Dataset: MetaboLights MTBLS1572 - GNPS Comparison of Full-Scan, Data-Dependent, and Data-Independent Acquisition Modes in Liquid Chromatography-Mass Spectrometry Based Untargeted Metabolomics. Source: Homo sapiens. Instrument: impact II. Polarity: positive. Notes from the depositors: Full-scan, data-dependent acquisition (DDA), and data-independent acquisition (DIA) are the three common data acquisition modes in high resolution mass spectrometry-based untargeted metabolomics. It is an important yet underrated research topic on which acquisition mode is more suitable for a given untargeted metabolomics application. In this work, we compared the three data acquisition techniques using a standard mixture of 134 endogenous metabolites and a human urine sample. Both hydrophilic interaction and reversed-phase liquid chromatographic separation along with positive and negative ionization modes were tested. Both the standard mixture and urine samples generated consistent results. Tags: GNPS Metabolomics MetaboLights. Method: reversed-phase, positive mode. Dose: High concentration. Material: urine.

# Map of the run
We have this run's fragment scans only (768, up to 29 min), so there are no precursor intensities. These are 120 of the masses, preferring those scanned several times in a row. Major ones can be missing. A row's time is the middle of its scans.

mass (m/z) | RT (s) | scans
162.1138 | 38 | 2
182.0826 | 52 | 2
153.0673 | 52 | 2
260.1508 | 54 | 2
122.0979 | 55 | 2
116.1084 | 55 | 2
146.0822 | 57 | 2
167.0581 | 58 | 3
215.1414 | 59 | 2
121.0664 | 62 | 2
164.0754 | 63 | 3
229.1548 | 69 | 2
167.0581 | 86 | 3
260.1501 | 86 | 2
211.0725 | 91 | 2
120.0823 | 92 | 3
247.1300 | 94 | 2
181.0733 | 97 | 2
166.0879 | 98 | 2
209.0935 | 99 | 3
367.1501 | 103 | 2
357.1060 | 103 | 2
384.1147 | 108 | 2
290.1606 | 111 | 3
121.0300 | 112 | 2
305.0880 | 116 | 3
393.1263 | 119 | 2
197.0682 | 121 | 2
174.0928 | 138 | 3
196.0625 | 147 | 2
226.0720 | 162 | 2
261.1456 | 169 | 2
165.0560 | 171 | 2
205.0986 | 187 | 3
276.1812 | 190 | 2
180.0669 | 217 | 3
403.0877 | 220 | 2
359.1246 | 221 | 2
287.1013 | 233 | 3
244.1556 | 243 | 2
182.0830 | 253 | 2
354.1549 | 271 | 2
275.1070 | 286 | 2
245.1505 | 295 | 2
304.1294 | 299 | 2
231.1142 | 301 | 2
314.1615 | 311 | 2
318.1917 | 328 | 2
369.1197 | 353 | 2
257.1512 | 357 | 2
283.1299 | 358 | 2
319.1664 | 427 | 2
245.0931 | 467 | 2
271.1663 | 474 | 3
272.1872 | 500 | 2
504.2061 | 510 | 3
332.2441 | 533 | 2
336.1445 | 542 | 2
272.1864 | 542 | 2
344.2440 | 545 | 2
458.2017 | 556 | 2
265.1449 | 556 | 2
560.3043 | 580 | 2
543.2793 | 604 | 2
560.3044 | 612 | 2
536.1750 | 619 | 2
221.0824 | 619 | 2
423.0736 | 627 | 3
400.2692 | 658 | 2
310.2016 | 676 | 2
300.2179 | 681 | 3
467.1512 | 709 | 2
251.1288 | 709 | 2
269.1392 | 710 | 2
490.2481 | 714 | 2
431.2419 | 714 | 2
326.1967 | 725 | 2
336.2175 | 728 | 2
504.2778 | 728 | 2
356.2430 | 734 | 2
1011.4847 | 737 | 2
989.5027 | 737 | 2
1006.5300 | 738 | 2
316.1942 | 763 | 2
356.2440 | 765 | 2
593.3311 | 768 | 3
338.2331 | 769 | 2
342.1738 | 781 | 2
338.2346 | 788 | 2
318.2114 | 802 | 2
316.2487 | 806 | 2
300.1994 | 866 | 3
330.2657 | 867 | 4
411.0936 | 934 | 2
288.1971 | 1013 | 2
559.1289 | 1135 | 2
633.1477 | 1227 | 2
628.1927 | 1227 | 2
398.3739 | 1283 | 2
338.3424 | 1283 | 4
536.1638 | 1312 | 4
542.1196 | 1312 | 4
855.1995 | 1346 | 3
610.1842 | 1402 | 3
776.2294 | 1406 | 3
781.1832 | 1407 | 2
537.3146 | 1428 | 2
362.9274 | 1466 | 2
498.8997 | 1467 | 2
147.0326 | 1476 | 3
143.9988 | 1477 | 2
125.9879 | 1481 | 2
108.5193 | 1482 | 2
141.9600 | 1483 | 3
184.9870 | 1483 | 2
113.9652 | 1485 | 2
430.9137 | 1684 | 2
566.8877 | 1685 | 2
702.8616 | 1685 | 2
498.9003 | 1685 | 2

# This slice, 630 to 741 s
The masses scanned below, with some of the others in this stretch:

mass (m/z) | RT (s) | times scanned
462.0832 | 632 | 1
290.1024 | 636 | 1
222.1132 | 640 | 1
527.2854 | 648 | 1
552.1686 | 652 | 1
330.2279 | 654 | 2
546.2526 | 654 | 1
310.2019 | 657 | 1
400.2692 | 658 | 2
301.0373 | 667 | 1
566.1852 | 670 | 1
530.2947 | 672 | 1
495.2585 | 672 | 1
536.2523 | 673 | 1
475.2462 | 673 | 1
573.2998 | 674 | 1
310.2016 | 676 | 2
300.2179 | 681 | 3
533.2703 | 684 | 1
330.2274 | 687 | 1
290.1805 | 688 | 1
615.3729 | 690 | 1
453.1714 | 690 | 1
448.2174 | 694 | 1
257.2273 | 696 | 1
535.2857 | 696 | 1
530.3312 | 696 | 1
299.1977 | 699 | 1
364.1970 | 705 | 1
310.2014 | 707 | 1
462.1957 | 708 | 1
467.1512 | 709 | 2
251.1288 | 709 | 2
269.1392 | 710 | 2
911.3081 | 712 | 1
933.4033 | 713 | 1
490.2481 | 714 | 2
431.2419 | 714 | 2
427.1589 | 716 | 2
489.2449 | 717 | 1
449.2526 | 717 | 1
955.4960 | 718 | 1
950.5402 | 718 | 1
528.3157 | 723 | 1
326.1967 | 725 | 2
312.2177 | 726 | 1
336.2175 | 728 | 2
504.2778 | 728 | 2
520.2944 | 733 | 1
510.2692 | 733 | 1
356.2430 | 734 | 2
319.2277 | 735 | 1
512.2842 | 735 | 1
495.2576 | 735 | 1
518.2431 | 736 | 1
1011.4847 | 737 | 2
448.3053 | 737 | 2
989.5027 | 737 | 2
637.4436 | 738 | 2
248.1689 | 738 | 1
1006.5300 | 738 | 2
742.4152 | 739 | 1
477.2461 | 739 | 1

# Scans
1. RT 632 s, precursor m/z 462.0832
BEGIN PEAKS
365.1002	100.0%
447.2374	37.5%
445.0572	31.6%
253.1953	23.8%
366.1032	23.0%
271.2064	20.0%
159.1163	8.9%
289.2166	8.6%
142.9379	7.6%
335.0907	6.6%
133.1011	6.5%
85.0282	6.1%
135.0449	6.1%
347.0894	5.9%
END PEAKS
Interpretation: Ion formula probably C19H21NNaO9S+. This ion alone may not settle the call.
Annotated peaks: m/z 445.0572 C19H18NaO9S+ (loss of NH3); m/z 365.1002 C19H18NaO6+ (loss of H3NO3S); m/z 347.0894 C16H20NaO5S+ (loss of C3HNO4); m/z 159.1163 C12H15+; m/z 135.0449 C8H7O2+; m/z 133.1011 C10H13+; m/z 85.0282 C4H5O2+

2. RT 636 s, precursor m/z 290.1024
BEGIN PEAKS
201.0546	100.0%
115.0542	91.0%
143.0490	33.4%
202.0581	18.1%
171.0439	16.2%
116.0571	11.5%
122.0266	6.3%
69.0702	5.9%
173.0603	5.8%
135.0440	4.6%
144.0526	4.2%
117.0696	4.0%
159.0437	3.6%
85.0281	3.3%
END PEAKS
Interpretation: The ion is C15H16NO5+.
Annotated peaks: m/z 201.0546 C12H9O3+ (loss of C3H7NO2); m/z 173.0603 C11H9O2+ (loss of C4H7NO3); m/z 171.0439 C11H7O2+ (loss of C4H9NO3); m/z 143.0490 C10H7O+ (loss of C5H9NO4); m/z 135.0440 C8H7O2+ (loss of C7H9NO3); m/z 117.0696 C9H9+ (loss of C6H7NO5); m/z 115.0542 C9H7+ (loss of C6H9NO5); m/z 69.0702 C5H9+

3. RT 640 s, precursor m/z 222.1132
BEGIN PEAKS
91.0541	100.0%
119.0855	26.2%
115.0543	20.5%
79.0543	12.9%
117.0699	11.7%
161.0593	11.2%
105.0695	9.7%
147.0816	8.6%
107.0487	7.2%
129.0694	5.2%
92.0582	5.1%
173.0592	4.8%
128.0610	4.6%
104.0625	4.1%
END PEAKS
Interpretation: The ion is C12H16NO3+.
Annotated peaks: m/z 173.0592 C11H9O2+; m/z 161.0593 C10H9O2+ (loss of C2H7NO); m/z 147.0816 C10H11O+ (loss of C2H5NO2); m/z 129.0694 C10H9+ (loss of C2H7NO3); m/z 119.0855 C9H11+ (loss of C3H5NO3); m/z 117.0699 C9H9+ (loss of C3H7NO3); m/z 115.0543 C9H7+ (loss of C3H9NO3); m/z 107.0487 C7H7O+ (loss of C5H9NO2); m/z 105.0695 C8H9+ (loss of C4H7NO3); m/z 91.0541 C7H7+ (loss of C5H9NO3); m/z 79.0543 C6H7+ (loss of C6H9NO3)

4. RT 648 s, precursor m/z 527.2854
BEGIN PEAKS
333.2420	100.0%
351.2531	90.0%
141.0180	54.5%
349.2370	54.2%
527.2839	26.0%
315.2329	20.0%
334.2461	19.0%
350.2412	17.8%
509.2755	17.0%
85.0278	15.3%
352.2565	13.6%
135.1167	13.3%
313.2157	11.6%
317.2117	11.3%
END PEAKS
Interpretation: Ion C27H43O10+, likely [M+H]+ of C27H42O10; structure open.
Ranked candidates for C27H42O10 [M+H]+: CC12CC(=O)C3C(CCC4CC(OC5OC(C(=O)O)C(O)C(O)C5O)CCC43C)C1CCC2C(O)CO 8%; CC12CCC(O)CC1CCC1C2CCC2(C)C1CCC2(O)C(=O)COC1OC(C(=O)O)C(O)C(O)C1O 4%; something else 88%
Annotated peaks: m/z 527.2839 precursor; m/z 509.2755 C27H41O9+ (loss of H2O); m/z 351.2531 C21H35O4+ (loss of C6H8O6); m/z 349.2370 C21H33O4+ (loss of C6H10O6); m/z 333.2420 C21H33O3+ (loss of C6H10O7); m/z 317.2117 C20H29O3+; m/z 315.2329 C21H31O2+; m/z 313.2157 C21H29O2+; m/z 141.0180 C6H5O4+; m/z 135.1167 C10H15+; m/z 85.0278 C4H5O2+

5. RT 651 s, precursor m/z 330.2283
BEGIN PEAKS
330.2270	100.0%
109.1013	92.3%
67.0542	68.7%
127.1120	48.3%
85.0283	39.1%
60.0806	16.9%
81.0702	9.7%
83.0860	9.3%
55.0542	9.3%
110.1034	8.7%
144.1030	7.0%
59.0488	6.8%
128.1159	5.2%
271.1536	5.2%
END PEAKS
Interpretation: CAR 10:1;O, C17H31NO5, [M+H]+; acylcarnitine by its class-specific fragments.
Annotated peaks: m/z 330.2270 precursor; m/z 271.1536 C14H23O5+ (loss of C3H9N); m/z 144.1030 C7H14NO2+ (loss of C10H18O3); m/z 127.1120 C8H15O+; m/z 109.1013 C8H13+; m/z 85.0283 C4H5O2+; m/z 83.0860 C6H11+; m/z 81.0702 C6H9+; m/z 67.0542 C5H7+; m/z 60.0806 C3H10N+; m/z 59.0488 C3H7O+; m/z 55.0542 C4H7+

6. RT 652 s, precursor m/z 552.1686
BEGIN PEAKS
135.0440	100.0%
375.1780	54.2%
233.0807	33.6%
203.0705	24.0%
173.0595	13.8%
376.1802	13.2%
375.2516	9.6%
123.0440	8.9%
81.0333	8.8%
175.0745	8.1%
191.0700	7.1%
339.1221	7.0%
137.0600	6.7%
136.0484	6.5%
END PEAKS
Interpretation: Ion C25H30NO13+, likely [M+NH4]+ of C25H26O13; structure open.
Annotated peaks: m/z 375.1780 C21H27O6+ (loss of C4H3NO7); m/z 339.1221 C20H19O5+; m/z 233.0807 C13H13O4+; m/z 203.0705 C12H11O3+; m/z 191.0700 C11H11O3+; m/z 175.0745 C11H11O2+; m/z 173.0595 C11H9O2+; m/z 137.0600 C8H9O2+; m/z 135.0440 C8H7O2+; m/z 123.0440 C7H7O2+; m/z 81.0333 C5H5O+

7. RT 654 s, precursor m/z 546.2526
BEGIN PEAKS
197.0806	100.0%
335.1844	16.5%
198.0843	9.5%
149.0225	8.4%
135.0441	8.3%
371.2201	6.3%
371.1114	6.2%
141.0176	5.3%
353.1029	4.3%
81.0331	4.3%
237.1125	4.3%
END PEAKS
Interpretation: Ion C25H40NO12+, likely [M+NH4]+ of C25H36O12; structure open. A better scan would help confirm this.
Annotated peaks: m/z 371.2201 C23H31O4+; m/z 335.1844 C19H27O5+; m/z 237.1125 C13H17O4+; m/z 197.0806 C10H13O4+; m/z 149.0225 C8H5O3+; m/z 141.0176 C6H5O4+; m/z 135.0441 C8H7O2+; m/z 81.0331 C5H5O+

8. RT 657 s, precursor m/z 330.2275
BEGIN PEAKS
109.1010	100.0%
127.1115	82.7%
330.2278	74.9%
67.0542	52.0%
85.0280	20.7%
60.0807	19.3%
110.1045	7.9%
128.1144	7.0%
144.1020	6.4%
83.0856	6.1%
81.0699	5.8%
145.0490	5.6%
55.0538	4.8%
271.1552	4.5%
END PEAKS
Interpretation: Ion C17H32NO5+, likely [M+H]+ of C17H31NO5; structure open.
Annotated peaks: m/z 330.2278 precursor; m/z 271.1552 C14H23O5+ (loss of C3H9N); m/z 145.0490 C6H9O4+ (loss of C11H23NO); m/z 144.1020 C7H14NO2+ (loss of C10H18O3); m/z 127.1115 C8H15O+; m/z 109.1010 C8H13+; m/z 85.0280 C4H5O2+; m/z 83.0856 C6H11+; m/z 81.0699 C6H9+; m/z 67.0542 C5H7+; m/z 60.0807 C3H10N+; m/z 55.0538 C4H7+

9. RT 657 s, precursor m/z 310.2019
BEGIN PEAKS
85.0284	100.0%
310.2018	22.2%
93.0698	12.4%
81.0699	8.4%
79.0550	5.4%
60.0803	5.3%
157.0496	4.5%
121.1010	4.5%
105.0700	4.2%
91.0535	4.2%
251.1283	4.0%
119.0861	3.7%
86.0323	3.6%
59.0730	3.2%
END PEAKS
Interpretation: acylcarnitine; CAR 10:3; C17H27NO4; [M+H]+. Double-bond position and branching are not determined.
Annotated peaks: m/z 310.2018 precursor; m/z 157.0496 C7H9O4+ (loss of C10H19N); m/z 121.1010 C9H13+ (loss of C8H15NO4); m/z 105.0700 C8H9+; m/z 93.0698 C7H9+; m/z 91.0535 C7H7+; m/z 85.0284 C4H5O2+; m/z 81.0699 C6H9+; m/z 79.0550 C6H7+; m/z 60.0803 C3H10N+

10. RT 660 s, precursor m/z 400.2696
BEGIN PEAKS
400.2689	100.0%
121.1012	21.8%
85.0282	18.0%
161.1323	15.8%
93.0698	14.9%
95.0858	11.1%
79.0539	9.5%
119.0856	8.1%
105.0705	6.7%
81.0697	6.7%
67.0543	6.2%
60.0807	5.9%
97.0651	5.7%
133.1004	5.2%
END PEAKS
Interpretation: [M+H]+ of CAR 14:2;O2, C21H37NO6 (rule-based lipid annotation).
Annotated peaks: m/z 400.2689 precursor; m/z 161.1323 C12H17+; m/z 133.1004 C10H13+; m/z 121.1012 C9H13+; m/z 119.0856 C9H11+; m/z 105.0705 C8H9+; m/z 97.0651 C6H9O+; m/z 95.0858 C7H11+; m/z 93.0698 C7H9+; m/z 85.0282 C4H5O2+; m/z 81.0697 C6H9+; m/z 79.0539 C6H7+; m/z 67.0543 C5H7+; m/z 60.0807 C3H10N+

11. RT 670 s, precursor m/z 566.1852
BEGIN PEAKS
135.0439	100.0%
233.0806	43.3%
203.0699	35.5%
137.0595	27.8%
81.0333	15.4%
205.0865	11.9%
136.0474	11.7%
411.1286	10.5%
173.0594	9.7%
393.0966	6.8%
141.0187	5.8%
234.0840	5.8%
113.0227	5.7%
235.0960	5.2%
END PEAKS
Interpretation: Ion C26H32NO13+, likely [M+NH4]+ of C26H28O13; structure open.
Annotated peaks: m/z 411.1286 C19H23O10+ (loss of C7H9NO3); m/z 235.0960 C13H15O4+; m/z 233.0806 C13H13O4+; m/z 205.0865 C12H13O3+; m/z 203.0699 C12H11O3+; m/z 173.0594 C11H9O2+; m/z 141.0187 C6H5O4+; m/z 137.0595 C8H9O2+; m/z 135.0439 C8H7O2+; m/z 113.0227 C5H5O3+; m/z 81.0333 C5H5O+

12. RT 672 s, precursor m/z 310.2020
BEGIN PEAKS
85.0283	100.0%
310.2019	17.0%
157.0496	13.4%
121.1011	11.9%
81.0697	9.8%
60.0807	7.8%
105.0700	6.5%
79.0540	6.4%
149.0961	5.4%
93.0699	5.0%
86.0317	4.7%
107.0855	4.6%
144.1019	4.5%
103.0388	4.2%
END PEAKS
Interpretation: Level 3: CAR 10:3 | C17H27NO4 | [M+H]+.
Annotated peaks: m/z 310.2019 precursor; m/z 157.0496 C7H9O4+ (loss of C10H19N); m/z 149.0961 C10H13O+ (loss of C7H15NO3); m/z 144.1019 C7H14NO2+ (loss of C10H14O2); m/z 121.1011 C9H13+ (loss of C8H15NO4); m/z 107.0855 C8H11+; m/z 105.0700 C8H9+; m/z 103.0388 C4H7O3+; m/z 93.0699 C7H9+; m/z 85.0283 C4H5O2+; m/z 81.0697 C6H9+; m/z 79.0540 C6H7+; m/z 60.0807 C3H10N+

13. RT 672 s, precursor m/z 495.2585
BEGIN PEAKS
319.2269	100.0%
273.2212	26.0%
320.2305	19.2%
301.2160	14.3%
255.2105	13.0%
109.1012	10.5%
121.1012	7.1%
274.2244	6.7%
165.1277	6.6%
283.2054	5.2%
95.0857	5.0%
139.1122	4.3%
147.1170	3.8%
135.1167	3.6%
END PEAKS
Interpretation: Ion formula probably C26H39O9+.
Ranked candidates for C26H38O9 [M+H]+: CC12CCC3C(CCC4C(C)(C(=O)OC5OC(C(=O)O)C(O)C(O)C5O)CCCC34C)(CC1=O)C2 (in silico) 11%; something else 89%
Annotated peaks: m/z 319.2269 C20H31O3+ (loss of C6H8O6); m/z 301.2160 C20H29O2+ (loss of C6H10O7); m/z 283.2054 C20H27O+; m/z 273.2212 C19H29O+; m/z 255.2105 C19H27+; m/z 165.1277 C11H17O+; m/z 139.1122 C9H15O+; m/z 121.1012 C9H13+; m/z 109.1012 C8H13+; m/z 95.0857 C7H11+

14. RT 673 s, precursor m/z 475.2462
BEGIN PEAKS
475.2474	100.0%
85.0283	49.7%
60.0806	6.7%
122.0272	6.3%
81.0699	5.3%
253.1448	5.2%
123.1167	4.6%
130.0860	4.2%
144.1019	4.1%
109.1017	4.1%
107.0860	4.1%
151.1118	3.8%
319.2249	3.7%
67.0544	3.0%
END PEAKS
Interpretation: Ion C22H39N2O7S+, likely [M+H]+ of C22H38N2O7S; structure open.
Ranked candidates for C22H38N2O7S [M+H]+: CCCCCC=CC(CC(=O)OC(CC(=O)[O-])C[N+](C)(C)C)SCC(NC(C)=O)C(=O)O (in silico) 15%; something else 85%
Annotated peaks: m/z 475.2474 precursor; m/z 151.1118 C10H15O+; m/z 144.1019 C7H14NO2+; m/z 130.0860 C6H12NO2+; m/z 123.1167 C9H15+; m/z 122.0272 C3H8NO2S+; m/z 109.1017 C8H13+; m/z 107.0860 C8H11+; m/z 85.0283 C4H5O2+; m/z 81.0699 C6H9+; m/z 67.0544 C5H7+; m/z 60.0806 C3H10N+

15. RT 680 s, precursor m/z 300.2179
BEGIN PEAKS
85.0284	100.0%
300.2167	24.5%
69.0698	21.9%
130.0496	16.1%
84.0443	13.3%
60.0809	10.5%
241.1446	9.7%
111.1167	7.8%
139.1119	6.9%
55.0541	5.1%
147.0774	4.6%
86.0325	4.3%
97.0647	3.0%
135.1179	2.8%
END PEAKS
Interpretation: Level 3: CAR 9:1 | C16H29NO4 | [M+H]+. The chain is known only by its carbons and double bonds.
Annotated peaks: m/z 300.2167 precursor; m/z 241.1446 C13H21O4+ (loss of C3H9N); m/z 139.1119 C9H15O+ (loss of C7H15NO3); m/z 130.0496 C5H8NO3+ (loss of C11H22O); m/z 111.1167 C8H15+ (loss of C8H15NO4); m/z 85.0284 C4H5O2+; m/z 84.0443 C4H6NO+; m/z 69.0698 C5H9+; m/z 60.0809 C3H10N+; m/z 55.0541 C4H7+

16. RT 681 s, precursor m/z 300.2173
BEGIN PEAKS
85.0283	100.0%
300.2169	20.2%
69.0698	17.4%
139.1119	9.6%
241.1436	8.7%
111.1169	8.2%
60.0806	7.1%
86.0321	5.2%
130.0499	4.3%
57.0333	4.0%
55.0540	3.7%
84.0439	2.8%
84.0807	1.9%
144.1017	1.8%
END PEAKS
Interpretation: Level 3: CAR 9:1 | C16H29NO4 | [M+H]+.
Annotated peaks: m/z 300.2169 precursor; m/z 241.1436 C13H21O4+ (loss of C3H9N); m/z 139.1119 C9H15O+ (loss of C7H15NO3); m/z 130.0499 C5H8NO3+ (loss of C11H22O); m/z 111.1169 C8H15+ (loss of C8H15NO4); m/z 85.0283 C4H5O2+; m/z 69.0698 C5H9+; m/z 60.0806 C3H10N+

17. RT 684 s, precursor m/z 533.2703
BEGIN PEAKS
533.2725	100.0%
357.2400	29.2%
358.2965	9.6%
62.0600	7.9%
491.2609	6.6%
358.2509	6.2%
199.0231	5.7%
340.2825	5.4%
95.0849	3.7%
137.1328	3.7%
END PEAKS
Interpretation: Ion C27H42NaO9+, likely [M+Na]+ of C27H42O9; structure open. A better scan would help confirm this.
Ranked candidates for C27H42O9 [M+Na]+: 17alpha-hydroxypregnanolone glucuronide, CC(=O)C1(O)CCC2C3CCC4CC(OC5OC(C(=O)O)C(O)C(O)C5O)CCC4(C)C3CCC21C 6%; CC12CCC(O)CC1CCC1C2CCC2(C)C(C(=O)COC3OC(C(=O)O)C(O)C(O)C3O)CCC12 4%; something else 90%
Annotated peaks: m/z 533.2725 precursor; m/z 491.2609 C25H40NaO8+ (loss of C2H2O); m/z 357.2400 C21H34NaO3+ (loss of C6H8O6); m/z 137.1328 C10H17+; m/z 95.0849 C7H11+

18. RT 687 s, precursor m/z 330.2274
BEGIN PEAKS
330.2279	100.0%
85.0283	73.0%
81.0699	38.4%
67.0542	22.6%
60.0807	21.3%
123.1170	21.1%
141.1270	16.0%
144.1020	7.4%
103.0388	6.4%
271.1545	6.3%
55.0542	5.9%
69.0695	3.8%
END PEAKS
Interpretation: Ion C17H32NO5+, likely [M+H]+ of C17H31NO5; structure open.
Annotated peaks: m/z 330.2279 precursor; m/z 271.1545 C14H23O5+ (loss of C3H9N); m/z 144.1020 C7H14NO2+ (loss of C10H18O3); m/z 141.1270 C9H17O+ (loss of C8H15NO4); m/z 123.1170 C9H15+; m/z 103.0388 C4H7O3+; m/z 85.0283 C4H5O2+; m/z 81.0699 C6H9+; m/z 69.0695 C5H9+; m/z 67.0542 C5H7+; m/z 60.0807 C3H10N+; m/z 55.0542 C4H7+

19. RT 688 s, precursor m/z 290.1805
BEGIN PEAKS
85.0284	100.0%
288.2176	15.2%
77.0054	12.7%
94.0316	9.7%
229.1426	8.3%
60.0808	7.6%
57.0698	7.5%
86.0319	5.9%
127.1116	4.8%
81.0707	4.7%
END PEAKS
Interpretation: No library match. Candidate ion formulas, none certain: C14H28NO3S+, score 0.59. Top candidate: [M+H]+ of C14H27NO3S. If C14H28NO3S+: assigned product ions: 127.1116 C8H15O+, 94.0316 C2H8NOS+, 85.0284 C4H5O2+, 81.0707 C6H9+, 77.0054 C2H5OS+, 60.0808 C3H10N+, 57.0698 C4H9+.

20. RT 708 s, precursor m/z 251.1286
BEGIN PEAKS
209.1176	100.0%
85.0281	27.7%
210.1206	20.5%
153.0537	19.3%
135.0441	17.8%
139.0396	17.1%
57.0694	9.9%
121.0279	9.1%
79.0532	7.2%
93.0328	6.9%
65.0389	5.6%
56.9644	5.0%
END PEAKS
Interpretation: The ion is C14H19O4+.
Ranked candidates: CCCCCc1oc(CCC(=O)O)c(C(=O)O)c1C as [M+H-H2O]+ 12%; (7-methoxy-2,2-dimethyl-3,4-dihydrochromen-6-yl) acetate, COc1cc2c(cc1OC(C)=O)CCC(C)(C)O2 as [M+H]+ 10%; something else 78%
Annotated peaks: m/z 209.1176 C12H17O3+ (loss of C2H2O); m/z 153.0537 C8H9O3+ (loss of C6H10O); m/z 139.0396 C7H7O3+ (loss of C7H12O); m/z 135.0441 C8H7O2+ (loss of C6H12O2); m/z 121.0279 C7H5O2+ (loss of C7H14O2); m/z 93.0328 C6H5O+ (loss of C8H14O3); m/z 85.0281 C4H5O2+ (loss of C10H14O2); m/z 79.0532 C6H7+ (loss of C8H12O4); m/z 65.0389 C5H5+ (loss of C9H14O4); m/z 57.0694 C4H9+ (loss of C10H10O4)

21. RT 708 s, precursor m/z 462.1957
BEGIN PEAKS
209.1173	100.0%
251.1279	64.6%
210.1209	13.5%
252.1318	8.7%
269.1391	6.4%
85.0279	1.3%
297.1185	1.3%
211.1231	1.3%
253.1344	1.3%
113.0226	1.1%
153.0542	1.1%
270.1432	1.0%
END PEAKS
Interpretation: Ion C20H32NO11+, likely [M+NH4]+ of C20H28O11; structure open. A better scan would help confirm this.
Annotated peaks: m/z 269.1391 C14H21O5+ (loss of C6H11NO6); m/z 251.1279 C14H19O4+; m/z 209.1173 C12H17O3+

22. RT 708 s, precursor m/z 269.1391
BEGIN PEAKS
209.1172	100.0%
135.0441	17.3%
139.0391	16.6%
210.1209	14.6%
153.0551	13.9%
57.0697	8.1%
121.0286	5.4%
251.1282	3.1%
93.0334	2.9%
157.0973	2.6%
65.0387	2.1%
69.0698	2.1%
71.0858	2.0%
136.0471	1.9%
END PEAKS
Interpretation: Ion C14H21O5+, likely [M+H]+ of C14H20O5; structure open.
Ranked candidates for C14H20O5 [M+H]+: CCCCCc1oc(CCC(=O)O)c(C(=O)O)c1C 41%; something else 59%
Annotated peaks: m/z 209.1172 C12H17O3+ (loss of C2H4O2); m/z 153.0551 C8H9O3+ (loss of C6H12O2); m/z 139.0391 C7H7O3+ (loss of C7H14O2); m/z 135.0441 C8H7O2+ (loss of C6H14O3); m/z 121.0286 C7H5O2+ (loss of C7H16O3); m/z 57.0697 C4H9+

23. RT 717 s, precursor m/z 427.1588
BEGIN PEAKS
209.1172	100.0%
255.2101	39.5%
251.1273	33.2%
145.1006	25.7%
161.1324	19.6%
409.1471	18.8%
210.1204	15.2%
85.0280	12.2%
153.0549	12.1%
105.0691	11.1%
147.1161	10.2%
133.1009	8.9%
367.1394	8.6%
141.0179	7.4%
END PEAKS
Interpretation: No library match. Candidate ion formulas, none certain: C20H27O10+, score 0.47; C18H28NaO10+, score 0.46. Precursor loses H2O to 409.1471. Small ions: 161.1324 C12H17+.

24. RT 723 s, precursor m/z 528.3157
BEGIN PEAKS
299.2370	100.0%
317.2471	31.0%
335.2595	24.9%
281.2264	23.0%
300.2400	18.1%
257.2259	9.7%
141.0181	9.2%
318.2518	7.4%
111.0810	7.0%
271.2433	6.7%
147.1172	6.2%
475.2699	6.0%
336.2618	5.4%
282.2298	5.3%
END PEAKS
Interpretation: [M+NH4]+ of C27H42O9; a weak lead is 17alpha-hydroxypregnanolone glucuronide, CC(=O)C1(O)CCC2C3CCC4CC(OC5OC(C(=O)O)C(O)C(O)C5O)CCC4(C)C3CCC21C or something close to it.
Ranked candidates for C27H42O9 [M+NH4]+: 17alpha-hydroxypregnanolone glucuronide, CC(=O)C1(O)CCC2C3CCC4CC(OC5OC(C(=O)O)C(O)C(O)C5O)CCC4(C)C3CCC21C 41%; CC12CCC(OC3OC(C(=O)O)C(O)C(O)C3O)CC1CCC1C2CCC2(C)C(C(=O)CO)CCC12 3%; CC12CCC(O)CC1CCC1C2CCC2(C)C(C(=O)COC3OC(C(=O)O)C(O)C(O)C3O)CCC12 3%; something else 53%
Annotated peaks: m/z 475.2699 C27H39O7+ (loss of 2 H2O + NH3); m/z 335.2595 C21H35O3+ (loss of C6H11NO6); m/z 317.2471 C21H33O2+; m/z 299.2370 C21H31O+; m/z 281.2264 C21H29+; m/z 271.2433 C20H31+; m/z 257.2259 C19H29+; m/z 147.1172 C11H15+; m/z 141.0181 C6H5O4+; m/z 111.0810 C7H11O+

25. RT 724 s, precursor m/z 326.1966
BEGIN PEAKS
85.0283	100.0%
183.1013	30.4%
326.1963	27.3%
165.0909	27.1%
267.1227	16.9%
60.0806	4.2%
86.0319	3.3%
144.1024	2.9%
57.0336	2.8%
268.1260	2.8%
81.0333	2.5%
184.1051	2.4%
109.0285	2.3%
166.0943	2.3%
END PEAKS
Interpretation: Lipid: CAR 10:3;O (C17H27NO5, [M+H]+).
Annotated peaks: m/z 326.1963 precursor; m/z 267.1227 C14H19O5+ (loss of C3H9N); m/z 183.1013 C10H15O3+ (loss of C7H13NO2); m/z 165.0909 C10H13O2+ (loss of C7H15NO3); m/z 85.0283 C4H5O2+; m/z 60.0806 C3H10N+

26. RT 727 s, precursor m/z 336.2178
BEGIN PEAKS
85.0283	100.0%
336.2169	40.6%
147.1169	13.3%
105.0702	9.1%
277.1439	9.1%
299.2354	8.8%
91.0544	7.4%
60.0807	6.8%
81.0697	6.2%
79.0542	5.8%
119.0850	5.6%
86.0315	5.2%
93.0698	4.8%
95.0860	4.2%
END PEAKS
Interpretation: The ion is C19H30NO4+. Likely class: Fatty Acyls.
Annotated peaks: m/z 336.2169 precursor; m/z 277.1439 C16H21O4+ (loss of C3H9N); m/z 147.1169 C11H15+ (loss of C8H15NO4); m/z 119.0850 C9H11+; m/z 105.0702 C8H9+; m/z 95.0860 C7H11+; m/z 93.0698 C7H9+; m/z 91.0544 C7H7+; m/z 85.0283 C4H5O2+; m/z 81.0697 C6H9+; m/z 79.0542 C6H7+; m/z 60.0807 C3H10N+

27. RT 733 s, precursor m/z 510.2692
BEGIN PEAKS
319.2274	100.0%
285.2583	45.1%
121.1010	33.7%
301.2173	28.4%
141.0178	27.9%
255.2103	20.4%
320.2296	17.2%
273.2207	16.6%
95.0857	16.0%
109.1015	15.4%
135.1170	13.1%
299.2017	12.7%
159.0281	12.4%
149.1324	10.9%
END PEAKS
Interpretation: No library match. No confident formula. Small ions: 149.1324 C11H17+, 135.1170 C10H15+, 109.1015 C8H13+, 95.0857 C7H11+.

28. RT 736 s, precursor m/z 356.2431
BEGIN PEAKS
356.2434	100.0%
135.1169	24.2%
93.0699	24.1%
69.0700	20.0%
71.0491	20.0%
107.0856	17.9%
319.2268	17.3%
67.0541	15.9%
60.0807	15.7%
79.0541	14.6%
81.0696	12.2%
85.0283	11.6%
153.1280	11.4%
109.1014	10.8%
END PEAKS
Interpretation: Ion C19H34NO5+, likely [M+H]+ of C19H33NO5; structure open.
Annotated peaks: m/z 356.2434 precursor; m/z 153.1280 C10H17O+; m/z 135.1169 C10H15+; m/z 109.1014 C8H13+; m/z 107.0856 C8H11+; m/z 93.0699 C7H9+; m/z 85.0283 C4H5O2+; m/z 81.0696 C6H9+; m/z 79.0541 C6H7+; m/z 71.0491 C4H7O+; m/z 69.0700 C5H9+; m/z 67.0541 C5H7+; m/z 60.0807 C3H10N+

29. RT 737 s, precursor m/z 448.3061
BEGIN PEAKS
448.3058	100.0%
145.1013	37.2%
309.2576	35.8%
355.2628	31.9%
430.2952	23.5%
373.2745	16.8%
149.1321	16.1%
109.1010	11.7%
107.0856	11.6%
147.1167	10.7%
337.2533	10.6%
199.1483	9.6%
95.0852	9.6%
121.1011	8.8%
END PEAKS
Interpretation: The ion is C26H42NO5+.
Annotated peaks: m/z 448.3058 precursor; m/z 430.2952 C26H40NO4+ (loss of H2O); m/z 373.2745 C24H37O3+ (loss of C2H5NO2); m/z 355.2628 C24H35O2+ (loss of C2H7NO3); m/z 337.2533 C24H33O+; m/z 309.2576 C23H33+ (loss of C3H9NO5); m/z 199.1483 C15H19+; m/z 149.1321 C11H17+; m/z 147.1167 C11H15+; m/z 145.1013 C11H13+; m/z 121.1011 C9H13+; m/z 109.1010 C8H13+; m/z 107.0856 C8H11+; m/z 95.0852 C7H11+

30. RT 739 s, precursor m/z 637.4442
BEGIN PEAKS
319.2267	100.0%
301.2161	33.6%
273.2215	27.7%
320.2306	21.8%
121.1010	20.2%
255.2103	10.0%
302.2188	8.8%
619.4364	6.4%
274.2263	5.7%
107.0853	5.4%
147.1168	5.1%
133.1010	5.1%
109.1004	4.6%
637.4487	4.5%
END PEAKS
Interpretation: The ion is C40H61O6+.
Annotated peaks: m/z 637.4487 precursor; m/z 619.4364 C40H59O5+ (loss of H2O); m/z 319.2267 C20H31O3+; m/z 301.2161 C20H29O2+; m/z 273.2215 C19H29O+; m/z 255.2103 C19H27+; m/z 147.1168 C11H15+; m/z 133.1010 C10H13+; m/z 121.1010 C9H13+; m/z 109.1004 C8H13+; m/z 107.0853 C8H11+

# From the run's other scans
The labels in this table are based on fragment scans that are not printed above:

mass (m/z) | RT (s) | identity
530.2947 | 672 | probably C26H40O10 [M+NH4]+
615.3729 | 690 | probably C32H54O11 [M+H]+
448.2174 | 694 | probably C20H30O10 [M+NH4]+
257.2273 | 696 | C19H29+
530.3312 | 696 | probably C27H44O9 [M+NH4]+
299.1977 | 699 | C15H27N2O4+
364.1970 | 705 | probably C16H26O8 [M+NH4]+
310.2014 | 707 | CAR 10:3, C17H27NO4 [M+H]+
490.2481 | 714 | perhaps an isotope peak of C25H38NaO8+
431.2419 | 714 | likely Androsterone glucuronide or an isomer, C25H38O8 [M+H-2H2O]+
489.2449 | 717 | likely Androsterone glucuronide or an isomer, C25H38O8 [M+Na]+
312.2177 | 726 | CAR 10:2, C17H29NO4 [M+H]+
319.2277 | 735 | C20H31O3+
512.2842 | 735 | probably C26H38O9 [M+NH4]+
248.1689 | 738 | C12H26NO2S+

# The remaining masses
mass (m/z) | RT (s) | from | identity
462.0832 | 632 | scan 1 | tentatively C19H21NNaO9S+
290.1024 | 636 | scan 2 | C15H16NO5+
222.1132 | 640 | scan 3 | C12H16NO3+
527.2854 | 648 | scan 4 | probably C27H42O10 [M+H]+
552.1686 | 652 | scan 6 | probably C25H26O13 [M+NH4]+
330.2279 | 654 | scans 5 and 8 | CAR 10:1;O, C17H31NO5 [M+H]+
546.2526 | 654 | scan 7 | probably C25H36O12 [M+NH4]+
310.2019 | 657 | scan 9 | CAR 10:3, C17H27NO4 [M+H]+
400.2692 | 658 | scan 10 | CAR 14:2;O2, C21H37NO6 [M+H]+
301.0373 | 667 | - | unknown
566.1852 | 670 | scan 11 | probably C26H28O13 [M+NH4]+
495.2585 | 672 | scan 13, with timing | probably [M+H-H2O]+ of the molecule that gives 530.2947 (C26H40O10)
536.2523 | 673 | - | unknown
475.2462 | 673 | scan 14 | probably C22H38N2O7S [M+H]+
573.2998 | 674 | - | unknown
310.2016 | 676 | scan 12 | CAR 10:3, C17H27NO4 [M+H]+
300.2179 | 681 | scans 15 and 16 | CAR 9:1, C16H29NO4 [M+H]+
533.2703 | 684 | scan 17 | probably C27H42O9 [M+Na]+
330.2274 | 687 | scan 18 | probably C17H31NO5 [M+H]+
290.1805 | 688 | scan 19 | unknown
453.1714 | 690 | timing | probably [M+Na]+ of the molecule that gives 448.2174 (C20H30O10)
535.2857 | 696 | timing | probably [M+Na]+ of the molecule that gives 530.3312 (C27H44O9)
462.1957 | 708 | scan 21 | probably C20H28O11 [M+NH4]+
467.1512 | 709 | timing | probably [M+Na]+ of the molecule that gives 462.1957 (C20H28O11)
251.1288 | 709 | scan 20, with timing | probably [M+H-H2O]+ of the molecule that gives 269.1392 (C14H20O5)
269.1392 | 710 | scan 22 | probably C14H20O5 [M+H]+
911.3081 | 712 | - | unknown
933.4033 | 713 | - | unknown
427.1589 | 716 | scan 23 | unknown
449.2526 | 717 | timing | probably [M+H-H2O]+ of the molecule that gives 431.2419 (likely Androsterone glucuronide or an isomer)
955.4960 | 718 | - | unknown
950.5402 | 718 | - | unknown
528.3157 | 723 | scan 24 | tentatively 17alpha-hydroxypregnanolone glucuronide or an isomer, C27H42O9 [M+NH4]+
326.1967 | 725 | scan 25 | CAR 10:3;O, C17H27NO5 [M+H]+
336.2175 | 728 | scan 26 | C19H30NO4+
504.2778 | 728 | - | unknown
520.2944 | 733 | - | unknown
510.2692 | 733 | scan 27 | unknown
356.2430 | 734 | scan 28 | probably C19H33NO5 [M+H]+
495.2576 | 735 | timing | probably [M+H]+ of the molecule that gives 512.2842 (C26H38O9)
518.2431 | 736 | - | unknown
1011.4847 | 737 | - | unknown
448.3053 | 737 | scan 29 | C26H42NO5+
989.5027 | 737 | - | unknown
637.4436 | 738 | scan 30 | C40H61O6+
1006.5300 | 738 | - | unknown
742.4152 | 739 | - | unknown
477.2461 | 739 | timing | probably [M+H-H2O]+ of the molecule that gives 512.2842 (C26H38O9)

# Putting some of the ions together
- At 672 s, 2 masses probably come from one molecule, C26H40O10: 530.2947 [M+NH4]+ and 495.2585 [M+H-H2O]+.
- At 694 s, 2 masses probably come from one molecule, C20H30O10: 448.2174 [M+NH4]+ and 453.1714 [M+Na]+.
- At 696 s, 2 masses probably come from one molecule, C27H44O9: 530.3312 [M+NH4]+ and 535.2857 [M+Na]+.
- At 708 s, 2 masses probably come from one molecule, C20H28O11: 462.1957 [M+NH4]+ and 467.1512 [M+Na]+.
- At 710 s, 2 masses probably come from one molecule, C14H20O5: 269.1392 [M+H]+ and 251.1288 [M+H-H2O]+.
- At 714 s, 2 masses probably come from one molecule, likely Androsterone glucuronide or an isomer (C25H38O8): 431.2419 [M+H-2H2O]+ and 449.2526 [M+H-H2O]+.
- At 735 s, 3 masses probably come from one molecule, C26H38O9: 512.2842 [M+NH4]+, 495.2576 [M+H]+ and 477.2461 [M+H-H2O]+.